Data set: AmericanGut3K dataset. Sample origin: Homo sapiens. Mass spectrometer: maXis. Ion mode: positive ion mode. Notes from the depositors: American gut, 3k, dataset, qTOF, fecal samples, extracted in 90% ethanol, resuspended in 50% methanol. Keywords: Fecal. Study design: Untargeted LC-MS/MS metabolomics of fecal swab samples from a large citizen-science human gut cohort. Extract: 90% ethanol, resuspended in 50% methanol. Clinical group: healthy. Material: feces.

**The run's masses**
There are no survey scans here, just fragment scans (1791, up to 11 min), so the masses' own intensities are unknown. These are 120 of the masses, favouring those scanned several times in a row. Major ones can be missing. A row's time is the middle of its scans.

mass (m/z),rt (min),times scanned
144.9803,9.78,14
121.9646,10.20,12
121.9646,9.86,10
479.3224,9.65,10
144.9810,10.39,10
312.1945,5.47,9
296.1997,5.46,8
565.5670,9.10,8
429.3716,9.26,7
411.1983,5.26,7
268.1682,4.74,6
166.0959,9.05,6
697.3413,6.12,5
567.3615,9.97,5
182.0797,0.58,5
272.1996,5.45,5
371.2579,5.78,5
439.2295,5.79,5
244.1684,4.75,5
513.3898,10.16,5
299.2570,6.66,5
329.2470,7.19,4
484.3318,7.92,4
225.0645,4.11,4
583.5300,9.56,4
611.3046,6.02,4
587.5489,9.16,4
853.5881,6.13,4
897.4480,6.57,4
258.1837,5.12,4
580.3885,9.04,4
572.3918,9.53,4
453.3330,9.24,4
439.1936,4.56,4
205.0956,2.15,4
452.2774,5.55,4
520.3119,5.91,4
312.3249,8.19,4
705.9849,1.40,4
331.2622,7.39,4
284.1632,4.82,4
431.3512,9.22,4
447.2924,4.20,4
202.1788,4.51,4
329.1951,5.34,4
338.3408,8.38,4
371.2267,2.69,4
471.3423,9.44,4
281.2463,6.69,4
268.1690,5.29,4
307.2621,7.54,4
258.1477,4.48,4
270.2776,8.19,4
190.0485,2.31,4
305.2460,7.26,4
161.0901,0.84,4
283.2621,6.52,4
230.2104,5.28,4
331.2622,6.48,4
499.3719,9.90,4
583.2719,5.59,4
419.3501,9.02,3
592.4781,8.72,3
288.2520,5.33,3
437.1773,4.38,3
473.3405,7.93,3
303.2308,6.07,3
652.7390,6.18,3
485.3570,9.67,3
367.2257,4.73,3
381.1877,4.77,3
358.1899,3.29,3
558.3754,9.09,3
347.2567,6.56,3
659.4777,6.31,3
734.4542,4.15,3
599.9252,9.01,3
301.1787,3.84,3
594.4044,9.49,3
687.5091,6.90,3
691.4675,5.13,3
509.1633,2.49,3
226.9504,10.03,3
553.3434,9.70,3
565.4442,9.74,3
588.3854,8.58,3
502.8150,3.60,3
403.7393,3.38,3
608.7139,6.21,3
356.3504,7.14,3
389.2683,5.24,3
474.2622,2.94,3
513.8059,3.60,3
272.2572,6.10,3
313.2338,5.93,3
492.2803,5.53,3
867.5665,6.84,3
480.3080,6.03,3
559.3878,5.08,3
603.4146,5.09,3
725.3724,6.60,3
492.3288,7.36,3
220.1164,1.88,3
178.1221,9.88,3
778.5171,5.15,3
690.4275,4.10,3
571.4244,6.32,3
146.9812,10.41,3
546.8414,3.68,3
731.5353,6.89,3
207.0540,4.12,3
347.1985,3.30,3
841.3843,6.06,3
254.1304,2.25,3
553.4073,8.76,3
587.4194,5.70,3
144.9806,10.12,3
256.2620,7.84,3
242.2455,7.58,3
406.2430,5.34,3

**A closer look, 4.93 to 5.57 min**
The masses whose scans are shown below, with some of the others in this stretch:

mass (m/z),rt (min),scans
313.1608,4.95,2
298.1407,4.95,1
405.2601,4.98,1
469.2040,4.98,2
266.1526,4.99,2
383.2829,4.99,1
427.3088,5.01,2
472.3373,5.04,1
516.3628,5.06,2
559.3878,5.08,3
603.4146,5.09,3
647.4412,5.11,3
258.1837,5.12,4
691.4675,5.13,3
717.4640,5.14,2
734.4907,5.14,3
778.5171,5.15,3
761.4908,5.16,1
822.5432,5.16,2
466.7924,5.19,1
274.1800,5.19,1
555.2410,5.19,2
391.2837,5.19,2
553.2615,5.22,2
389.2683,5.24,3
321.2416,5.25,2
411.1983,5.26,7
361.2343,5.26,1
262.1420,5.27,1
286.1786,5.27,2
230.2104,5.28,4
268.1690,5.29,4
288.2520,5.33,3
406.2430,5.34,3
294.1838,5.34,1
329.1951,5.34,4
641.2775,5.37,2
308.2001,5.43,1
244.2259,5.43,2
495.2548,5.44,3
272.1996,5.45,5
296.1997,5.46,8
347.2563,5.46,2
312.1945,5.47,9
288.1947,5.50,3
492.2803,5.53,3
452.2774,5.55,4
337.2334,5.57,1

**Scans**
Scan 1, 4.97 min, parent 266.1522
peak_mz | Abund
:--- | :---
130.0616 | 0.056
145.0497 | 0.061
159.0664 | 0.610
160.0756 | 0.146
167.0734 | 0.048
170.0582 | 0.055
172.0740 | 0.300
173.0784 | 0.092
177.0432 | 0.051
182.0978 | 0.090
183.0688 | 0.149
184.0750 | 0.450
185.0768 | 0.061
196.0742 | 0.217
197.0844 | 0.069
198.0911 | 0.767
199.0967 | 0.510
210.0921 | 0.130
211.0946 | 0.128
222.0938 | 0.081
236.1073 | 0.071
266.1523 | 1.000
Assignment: Formula only (level 4): C18H19NO, [M+H]+.
Fragment ions:
160.0756 = C10H10NO+
170.0582 = C11H8NO+
172.0740 = C11H10NO+
184.0750 = C12H10NO+
196.0742 = C13H10NO+
198.0911 = C13H12NO+
236.1073 = C16H14NO+
266.1523 = precursor

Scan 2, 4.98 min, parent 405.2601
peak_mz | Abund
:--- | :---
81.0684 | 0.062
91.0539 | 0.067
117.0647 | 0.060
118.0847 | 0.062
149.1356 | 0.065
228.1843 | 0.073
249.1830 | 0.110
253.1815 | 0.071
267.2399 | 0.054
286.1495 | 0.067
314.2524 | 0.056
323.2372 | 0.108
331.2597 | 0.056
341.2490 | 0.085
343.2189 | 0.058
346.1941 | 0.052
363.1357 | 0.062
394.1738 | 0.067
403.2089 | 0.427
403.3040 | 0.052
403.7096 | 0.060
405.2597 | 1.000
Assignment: Ion formula probably C24H37O5+. A better scan would help confirm this.

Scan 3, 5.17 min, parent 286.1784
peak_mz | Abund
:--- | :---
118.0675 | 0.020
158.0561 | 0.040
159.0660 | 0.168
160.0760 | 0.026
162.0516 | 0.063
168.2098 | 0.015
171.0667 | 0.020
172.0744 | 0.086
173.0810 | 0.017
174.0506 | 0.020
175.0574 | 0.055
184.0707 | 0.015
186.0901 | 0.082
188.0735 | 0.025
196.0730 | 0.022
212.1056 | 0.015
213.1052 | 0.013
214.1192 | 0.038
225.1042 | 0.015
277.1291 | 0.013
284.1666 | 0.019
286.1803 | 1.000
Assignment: Ion C18H24NO2+, likely [M+H]+ of C18H23NO2; structure open. (p = 0.98). Likely class: Quinolines and derivatives.
Structure candidates for C18H23NO2 [M+H]+, most likely first:
CCCCCC=CCc1c(C)c(O)c2ccccc2[n+]1[O-], p=0.32
1-hydroxy-3-methyl-2-[(E)-oct-2-enyl]quinolin-4-one, CCCCCC=CCc1c(C)c(=O)c2ccccc2n1O, p=0.03
CC(=O)CCCCCCCc1cc(=O)c2ccccc2[nH]1, p=0.03
something else, p=0.62
Fragment ions:
172.0744 = C11H10NO+
186.0901 = C12H12NO+
212.1056 = C14H14NO+
214.1192 = C14H16NO+
286.1803 = precursor

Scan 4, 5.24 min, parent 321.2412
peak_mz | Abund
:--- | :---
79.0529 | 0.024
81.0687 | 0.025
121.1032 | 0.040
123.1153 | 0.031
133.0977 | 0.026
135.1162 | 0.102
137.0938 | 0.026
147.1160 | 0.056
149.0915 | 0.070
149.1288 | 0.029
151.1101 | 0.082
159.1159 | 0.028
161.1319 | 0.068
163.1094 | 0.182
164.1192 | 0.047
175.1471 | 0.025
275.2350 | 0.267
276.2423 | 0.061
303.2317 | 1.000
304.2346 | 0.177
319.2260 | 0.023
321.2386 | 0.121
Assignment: The ion is C20H33O3+. (p = 1.00).
Fragment ions:
135.1162 = C10H15+
147.1160 = C11H15+
151.1101 = C10H15O+
161.1319 = C12H17+
163.1094 = C11H15O+
275.2350 = C19H31O+
303.2317 = C20H31O2+
321.2386 = precursor

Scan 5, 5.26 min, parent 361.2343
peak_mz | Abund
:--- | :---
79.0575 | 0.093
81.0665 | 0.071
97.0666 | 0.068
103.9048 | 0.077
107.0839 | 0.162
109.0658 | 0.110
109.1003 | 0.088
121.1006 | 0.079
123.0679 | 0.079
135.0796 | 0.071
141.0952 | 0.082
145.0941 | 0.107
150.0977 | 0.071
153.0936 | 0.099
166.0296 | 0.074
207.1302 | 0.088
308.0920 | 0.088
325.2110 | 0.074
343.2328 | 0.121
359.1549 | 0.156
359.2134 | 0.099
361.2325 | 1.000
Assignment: Ion formula probably C20H34NaO4+. Another ion of the same compound would help confirm this.

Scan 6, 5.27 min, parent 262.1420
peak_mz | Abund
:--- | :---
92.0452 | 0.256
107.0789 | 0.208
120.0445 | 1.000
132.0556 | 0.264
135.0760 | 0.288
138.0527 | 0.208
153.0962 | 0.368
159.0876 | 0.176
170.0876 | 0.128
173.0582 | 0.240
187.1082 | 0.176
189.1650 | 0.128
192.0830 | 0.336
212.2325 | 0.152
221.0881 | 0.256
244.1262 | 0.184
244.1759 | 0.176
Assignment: Ion formula probably C15H20NO3+.

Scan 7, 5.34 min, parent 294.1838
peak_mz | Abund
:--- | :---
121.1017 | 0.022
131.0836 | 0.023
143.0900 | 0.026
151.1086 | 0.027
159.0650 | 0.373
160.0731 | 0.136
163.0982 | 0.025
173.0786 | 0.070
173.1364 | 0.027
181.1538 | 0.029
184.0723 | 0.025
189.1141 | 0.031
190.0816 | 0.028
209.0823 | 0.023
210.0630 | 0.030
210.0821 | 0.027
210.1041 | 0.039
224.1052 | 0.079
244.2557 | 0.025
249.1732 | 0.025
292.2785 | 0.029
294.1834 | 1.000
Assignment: Ion formula probably C20H24NO+.

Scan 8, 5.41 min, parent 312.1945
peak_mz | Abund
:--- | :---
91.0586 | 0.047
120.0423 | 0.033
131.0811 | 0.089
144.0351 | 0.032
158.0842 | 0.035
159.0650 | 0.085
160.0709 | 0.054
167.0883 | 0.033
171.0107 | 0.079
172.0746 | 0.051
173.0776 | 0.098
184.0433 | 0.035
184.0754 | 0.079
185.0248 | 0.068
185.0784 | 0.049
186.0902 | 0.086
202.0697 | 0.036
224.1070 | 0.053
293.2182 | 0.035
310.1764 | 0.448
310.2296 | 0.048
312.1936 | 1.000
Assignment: Ion formula probably C20H26NO2+.

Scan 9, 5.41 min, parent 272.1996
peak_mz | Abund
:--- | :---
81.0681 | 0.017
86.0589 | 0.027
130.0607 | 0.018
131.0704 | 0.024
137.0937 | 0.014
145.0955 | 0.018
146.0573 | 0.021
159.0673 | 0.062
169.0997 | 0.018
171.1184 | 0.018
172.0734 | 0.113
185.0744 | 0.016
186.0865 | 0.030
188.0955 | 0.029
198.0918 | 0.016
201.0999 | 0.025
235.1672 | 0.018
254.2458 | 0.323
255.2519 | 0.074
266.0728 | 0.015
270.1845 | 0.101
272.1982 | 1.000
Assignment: Ion C18H26NO+, likely [M+H]+ of C18H25NO; structure open.

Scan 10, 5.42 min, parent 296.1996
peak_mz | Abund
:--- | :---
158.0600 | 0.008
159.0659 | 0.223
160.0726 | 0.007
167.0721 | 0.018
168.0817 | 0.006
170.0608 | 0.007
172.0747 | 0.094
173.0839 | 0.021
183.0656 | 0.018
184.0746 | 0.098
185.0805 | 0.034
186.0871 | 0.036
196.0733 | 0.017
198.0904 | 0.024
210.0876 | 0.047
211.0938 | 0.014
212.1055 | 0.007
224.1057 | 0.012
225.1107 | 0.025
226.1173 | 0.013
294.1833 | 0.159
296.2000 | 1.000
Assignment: Ranked ion formulas (unconfirmed): C20H26NO+ 0.90. Top candidate: [M+H]+ of C20H25NO. Under C20H26NO+: peaks explained: 224.1057 C15H14NO+, 198.0904 C13H12NO+, 196.0733 C13H10NO+, 172.0747 C11H10NO+. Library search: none.

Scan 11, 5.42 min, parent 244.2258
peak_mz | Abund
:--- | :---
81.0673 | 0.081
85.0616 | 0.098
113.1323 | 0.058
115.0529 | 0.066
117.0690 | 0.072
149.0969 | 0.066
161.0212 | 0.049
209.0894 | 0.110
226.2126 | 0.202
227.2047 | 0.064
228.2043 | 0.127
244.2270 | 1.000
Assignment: Ion formula probably C14H30NO2+.

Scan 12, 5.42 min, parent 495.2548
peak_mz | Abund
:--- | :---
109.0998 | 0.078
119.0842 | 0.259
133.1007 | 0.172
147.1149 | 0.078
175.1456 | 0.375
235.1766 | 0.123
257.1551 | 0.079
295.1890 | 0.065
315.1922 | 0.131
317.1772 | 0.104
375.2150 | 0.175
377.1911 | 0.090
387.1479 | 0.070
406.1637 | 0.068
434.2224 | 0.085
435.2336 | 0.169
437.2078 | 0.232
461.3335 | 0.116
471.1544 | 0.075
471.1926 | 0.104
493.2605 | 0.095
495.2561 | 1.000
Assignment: Ion formula probably C24H40NaO9+. A better scan would help confirm this. (p = 0.80).
Fragment ions:
109.0998 = C8H13+
119.0842 = C9H11+
133.1007 = C10H13+
147.1149 = C11H15+
295.1890 = C17H27O4+
315.1922 = C18H28NaO3+
375.2150 = C22H31O5+
437.2078 = C21H34NaO8+
495.2561 = precursor

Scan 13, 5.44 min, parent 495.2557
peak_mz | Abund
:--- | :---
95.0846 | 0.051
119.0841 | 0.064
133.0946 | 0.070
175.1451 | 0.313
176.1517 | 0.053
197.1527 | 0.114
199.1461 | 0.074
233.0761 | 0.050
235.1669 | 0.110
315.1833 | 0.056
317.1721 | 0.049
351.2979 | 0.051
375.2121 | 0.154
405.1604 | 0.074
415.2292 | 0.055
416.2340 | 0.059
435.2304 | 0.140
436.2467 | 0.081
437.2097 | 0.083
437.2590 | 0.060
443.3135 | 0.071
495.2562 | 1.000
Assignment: Ion formula probably C24H40NaO9+. A better scan would help confirm this. (p = 0.80).
Fragment ions:
95.0846 = C7H11+
119.0841 = C9H11+
197.1527 = C12H21O2+
199.1461 = C15H19+
233.0761 = C11H14NaO4+
317.1721 = C17H26NaO4+
435.2304 = C22H36NaO7+
495.2562 = precursor

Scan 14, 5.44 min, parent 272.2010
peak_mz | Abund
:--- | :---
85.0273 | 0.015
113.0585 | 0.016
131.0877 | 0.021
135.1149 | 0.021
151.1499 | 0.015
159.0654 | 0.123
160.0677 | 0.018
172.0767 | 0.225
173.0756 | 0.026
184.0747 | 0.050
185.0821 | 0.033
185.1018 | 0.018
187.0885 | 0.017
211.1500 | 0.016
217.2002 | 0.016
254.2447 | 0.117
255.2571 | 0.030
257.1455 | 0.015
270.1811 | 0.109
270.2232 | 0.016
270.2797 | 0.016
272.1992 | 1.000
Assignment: The ion is C18H26NO+. A better scan would help confirm this.

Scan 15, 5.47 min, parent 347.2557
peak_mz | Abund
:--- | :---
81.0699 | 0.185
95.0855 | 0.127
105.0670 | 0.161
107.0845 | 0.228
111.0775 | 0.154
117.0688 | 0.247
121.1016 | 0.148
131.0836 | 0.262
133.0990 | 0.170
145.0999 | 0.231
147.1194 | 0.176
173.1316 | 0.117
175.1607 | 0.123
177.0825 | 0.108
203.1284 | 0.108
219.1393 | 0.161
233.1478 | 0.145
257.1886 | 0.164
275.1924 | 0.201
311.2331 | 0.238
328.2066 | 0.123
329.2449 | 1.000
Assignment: The ion is C22H35O3+. (p = 0.99).
Fragment ions:
81.0699 = C6H9+
95.0855 = C7H11+
107.0845 = C8H11+
117.0688 = C9H9+
121.1016 = C9H13+
131.0836 = C10H11+
133.0990 = C10H13+
145.0999 = C11H13+
173.1316 = C13H17+
257.1886 = C18H25O+
311.2331 = C22H31O+
329.2449 = C22H33O2+

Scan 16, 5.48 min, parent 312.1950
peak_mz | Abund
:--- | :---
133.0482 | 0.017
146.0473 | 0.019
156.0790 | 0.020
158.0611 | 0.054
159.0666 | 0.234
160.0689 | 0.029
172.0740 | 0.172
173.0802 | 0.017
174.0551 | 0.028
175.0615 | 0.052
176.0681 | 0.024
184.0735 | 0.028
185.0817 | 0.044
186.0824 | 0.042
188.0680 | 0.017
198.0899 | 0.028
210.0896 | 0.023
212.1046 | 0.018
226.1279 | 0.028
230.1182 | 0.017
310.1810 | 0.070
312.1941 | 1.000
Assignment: Ion C20H26NO2+, likely [M+H]+ of C20H25NO2; structure open. (p = 0.84). Likely class: Quinolines and derivatives.
Structure candidates for C20H25NO2 [M+H]+, most likely first:
CJ-13, CC(C)=CCCC(C)=CC(O)c1cc(=O)c2ccccc2n1C, p=0.10
CCCC=CCC=CCCCc1cc(=O)c2ccccc2n1O (in silico), p=0.07
something else, p=0.83
Fragment ions:
156.0790 = C11H10N+
172.0740 = C11H10NO+
174.0551 = C10H8NO2+
176.0681 = C10H10NO2+
188.0680 = C11H10NO2+
198.0899 = C13H12NO+
210.0896 = C14H12NO+
212.1046 = C14H14NO+
312.1941 = precursor

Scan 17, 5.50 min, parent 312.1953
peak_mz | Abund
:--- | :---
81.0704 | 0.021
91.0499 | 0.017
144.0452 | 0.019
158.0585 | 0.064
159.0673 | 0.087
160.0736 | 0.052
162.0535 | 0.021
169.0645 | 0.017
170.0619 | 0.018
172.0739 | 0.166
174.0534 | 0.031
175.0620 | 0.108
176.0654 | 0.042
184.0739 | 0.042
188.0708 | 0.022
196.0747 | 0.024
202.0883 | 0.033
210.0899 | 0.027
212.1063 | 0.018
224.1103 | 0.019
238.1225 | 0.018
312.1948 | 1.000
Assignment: Ion C20H26NO2+, likely [M+H]+ of C20H25NO2; structure open. (p = 0.87). Likely class: Quinolines and derivatives.
Structure candidates for C20H25NO2 [M+H]+, most likely first:
CJ-13, CC(C)=CCCC(C)=CC(O)c1cc(=O)c2ccccc2n1C, p=0.11
CCCC=CCC=CCCCc1cc(O)c2ccccc2[n+]1[O-] (in silico), p=0.08
something else, p=0.81
Fragment ions:
81.0704 = C6H9+
158.0585 = C10H8NO+
160.0736 = C10H10NO+
162.0535 = C9H8NO2+
169.0645 = C12H9O+
172.0739 = C11H10NO+
174.0534 = C10H8NO2+
188.0708 = C11H10NO2+
196.0747 = C13H10NO+
210.0899 = C14H12NO+
212.1063 = C14H14NO+
238.1225 = C16H16NO+
312.1948 = precursor

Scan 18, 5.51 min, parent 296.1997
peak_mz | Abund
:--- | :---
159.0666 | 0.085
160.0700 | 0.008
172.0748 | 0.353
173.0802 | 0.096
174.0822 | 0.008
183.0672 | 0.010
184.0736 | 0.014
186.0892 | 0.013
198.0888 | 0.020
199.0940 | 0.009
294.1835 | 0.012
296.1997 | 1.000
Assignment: The ion is C20H26NO+. (p = 0.99). Likely class: Quinolines and derivatives.
Fragment ions:
172.0748 = C11H10NO+
198.0888 = C13H12NO+
296.1997 = precursor

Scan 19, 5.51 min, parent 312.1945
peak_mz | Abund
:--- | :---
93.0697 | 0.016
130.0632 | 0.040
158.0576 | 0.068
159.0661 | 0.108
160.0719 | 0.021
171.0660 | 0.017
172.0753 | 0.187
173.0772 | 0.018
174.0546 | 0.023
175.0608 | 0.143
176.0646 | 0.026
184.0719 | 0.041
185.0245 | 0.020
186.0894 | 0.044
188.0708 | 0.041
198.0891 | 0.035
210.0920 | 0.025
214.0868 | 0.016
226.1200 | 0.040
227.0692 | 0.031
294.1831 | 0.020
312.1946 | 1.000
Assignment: Ion C20H26NO2+, likely [M+H]+ of C20H25NO2; structure open. (p = 0.84). Likely class: Quinolines and derivatives.
Structure candidates for C20H25NO2 [M+H]+, most likely first:
CJ-13, CC(C)=CCCC(C)=CC(O)c1cc(=O)c2ccccc2n1C, p=0.12
CCCC=CCC=CCCCc1cc(O)c2ccccc2[n+]1[O-] (in silico), p=0.09
something else, p=0.79
Fragment ions:
93.0697 = C7H9+
130.0632 = C9H8N+
158.0576 = C10H8NO+
172.0753 = C11H10NO+
174.0546 = C10H8NO2+
186.0894 = C12H12NO+
188.0708 = C11H10NO2+
198.0891 = C13H12NO+
226.1200 = C15H16NO+
294.1831 = C20H24NO+
312.1946 = precursor

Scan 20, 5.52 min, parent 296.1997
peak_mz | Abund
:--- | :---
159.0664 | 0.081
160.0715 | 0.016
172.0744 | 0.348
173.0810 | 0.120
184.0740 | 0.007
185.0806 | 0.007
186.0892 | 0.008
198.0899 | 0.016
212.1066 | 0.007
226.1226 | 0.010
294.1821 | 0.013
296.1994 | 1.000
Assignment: The ion is C20H26NO+. (p = 0.99). Likely class: Quinolines and derivatives.
Fragment ions:
172.0744 = C11H10NO+
198.0899 = C13H12NO+
296.1994 = precursor

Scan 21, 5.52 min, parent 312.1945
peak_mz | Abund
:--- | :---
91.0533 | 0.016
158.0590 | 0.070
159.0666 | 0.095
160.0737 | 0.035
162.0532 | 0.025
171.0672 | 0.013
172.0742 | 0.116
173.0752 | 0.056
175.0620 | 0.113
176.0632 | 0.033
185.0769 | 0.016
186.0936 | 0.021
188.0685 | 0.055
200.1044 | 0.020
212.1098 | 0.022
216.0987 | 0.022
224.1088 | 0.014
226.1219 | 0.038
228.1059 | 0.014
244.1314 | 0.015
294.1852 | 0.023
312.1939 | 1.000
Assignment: Ion C20H26NO2+, likely [M+H]+ of C20H25NO2; structure open. (p = 0.84).
Structure candidates for C20H25NO2 [M+H]+, most likely first:
CCCC=CCC=CCCCc1cc(O)c2ccccc2[n+]1[O-] (in silico), p=0.13
CJ-13, CC(C)=CCCC(C)=CC(O)c1cc(=O)c2ccccc2n1C, p=0.03
something else, p=0.84
Fragment ions:
91.0533 = C7H7+
158.0590 = C10H8NO+
160.0737 = C10H10NO+
162.0532 = C9H8NO2+
172.0742 = C11H10NO+
188.0685 = C11H10NO2+
200.1044 = C13H14NO+
216.0987 = C13H14NO2+
226.1219 = C15H16NO+
244.1314 = C15H18NO2+
294.1852 = C20H24NO+
312.1939 = precursor

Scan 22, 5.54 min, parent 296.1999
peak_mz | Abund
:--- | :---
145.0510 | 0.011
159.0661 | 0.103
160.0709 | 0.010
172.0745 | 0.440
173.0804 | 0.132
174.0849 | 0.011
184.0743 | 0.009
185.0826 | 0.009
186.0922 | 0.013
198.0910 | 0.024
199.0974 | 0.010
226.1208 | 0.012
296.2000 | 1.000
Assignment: The ion is C20H26NO+. (p = 0.99). Likely class: Quinolines and derivatives.
Fragment ions:
172.0745 = C11H10NO+
198.0910 = C13H12NO+
296.2000 = precursor

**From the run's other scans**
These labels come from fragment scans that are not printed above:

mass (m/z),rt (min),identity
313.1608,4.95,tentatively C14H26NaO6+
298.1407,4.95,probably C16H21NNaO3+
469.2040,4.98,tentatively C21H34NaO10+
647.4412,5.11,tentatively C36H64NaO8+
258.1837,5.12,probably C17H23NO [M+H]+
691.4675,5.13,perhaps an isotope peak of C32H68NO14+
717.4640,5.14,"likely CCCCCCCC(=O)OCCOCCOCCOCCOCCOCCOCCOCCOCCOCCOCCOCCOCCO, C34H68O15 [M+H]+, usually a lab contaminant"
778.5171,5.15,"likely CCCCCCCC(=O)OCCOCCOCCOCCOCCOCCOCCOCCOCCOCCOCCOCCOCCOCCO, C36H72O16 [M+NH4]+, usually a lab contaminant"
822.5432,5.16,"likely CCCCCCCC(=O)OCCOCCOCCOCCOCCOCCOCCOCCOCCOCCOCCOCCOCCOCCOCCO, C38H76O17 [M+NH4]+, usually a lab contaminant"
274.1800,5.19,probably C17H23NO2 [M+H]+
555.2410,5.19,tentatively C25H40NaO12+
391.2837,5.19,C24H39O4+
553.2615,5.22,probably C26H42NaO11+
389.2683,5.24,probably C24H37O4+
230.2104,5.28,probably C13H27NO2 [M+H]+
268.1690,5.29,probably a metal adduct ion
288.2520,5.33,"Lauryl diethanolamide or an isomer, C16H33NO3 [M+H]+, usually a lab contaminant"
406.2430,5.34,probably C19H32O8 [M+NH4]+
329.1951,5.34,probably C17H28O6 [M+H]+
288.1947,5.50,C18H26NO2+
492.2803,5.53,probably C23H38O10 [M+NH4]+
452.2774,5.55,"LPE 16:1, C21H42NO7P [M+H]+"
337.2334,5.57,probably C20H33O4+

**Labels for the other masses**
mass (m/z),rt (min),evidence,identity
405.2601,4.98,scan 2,tentatively C24H37O5+
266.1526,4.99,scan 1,probably C18H19NO [M+H]+
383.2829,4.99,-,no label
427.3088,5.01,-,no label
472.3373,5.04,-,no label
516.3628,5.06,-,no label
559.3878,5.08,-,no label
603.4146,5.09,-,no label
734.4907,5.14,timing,"probably [M+NH4]+ of the molecule that gives 717.4640 (C34H68O15), usually a lab contaminant"
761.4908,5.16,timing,"probably [M+H]+ of the molecule that gives 778.5171 (C36H72O16), usually a lab contaminant"
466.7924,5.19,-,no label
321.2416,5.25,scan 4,C20H33O3+
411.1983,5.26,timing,probably [M+Na]+ of the molecule that gives 406.2430 (C19H32O8)
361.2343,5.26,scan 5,tentatively C20H34NaO4+
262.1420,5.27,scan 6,tentatively C15H20NO3+
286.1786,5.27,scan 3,probably C18H23NO2 [M+H]+
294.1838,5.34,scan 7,tentatively C20H24NO+
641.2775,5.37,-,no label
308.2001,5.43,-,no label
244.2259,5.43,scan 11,tentatively C14H30NO2+
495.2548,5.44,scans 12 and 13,tentatively C24H40NaO9+
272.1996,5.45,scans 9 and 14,probably C18H25NO [M+H]+
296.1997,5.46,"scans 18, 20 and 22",C20H26NO+
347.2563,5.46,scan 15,C22H35O3+
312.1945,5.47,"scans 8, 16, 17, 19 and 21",probably C20H25NO2 [M+H]+

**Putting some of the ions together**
- At 5.14 min, 2 masses probably come from one molecule, likely CCCCCCCC(=O)OCCOCCOCCOCCOCCOCCOCCOCCOCCOCCOCCOCCOCCO (C34H68O15), usually a lab contaminant: 717.4640 [M+H]+ and 734.4907 [M+NH4]+.
- At 5.15 min, 2 masses probably come from one molecule, likely CCCCCCCC(=O)OCCOCCOCCOCCOCCOCCOCCOCCOCCOCCOCCOCCOCCOCCO (C36H72O16), usually a lab contaminant: 778.5171 [M+NH4]+ and 761.4908 [M+H]+.
- At 5.34 min, 2 masses probably come from one molecule, C19H32O8: 406.2430 [M+NH4]+ and 411.1983 [M+Na]+.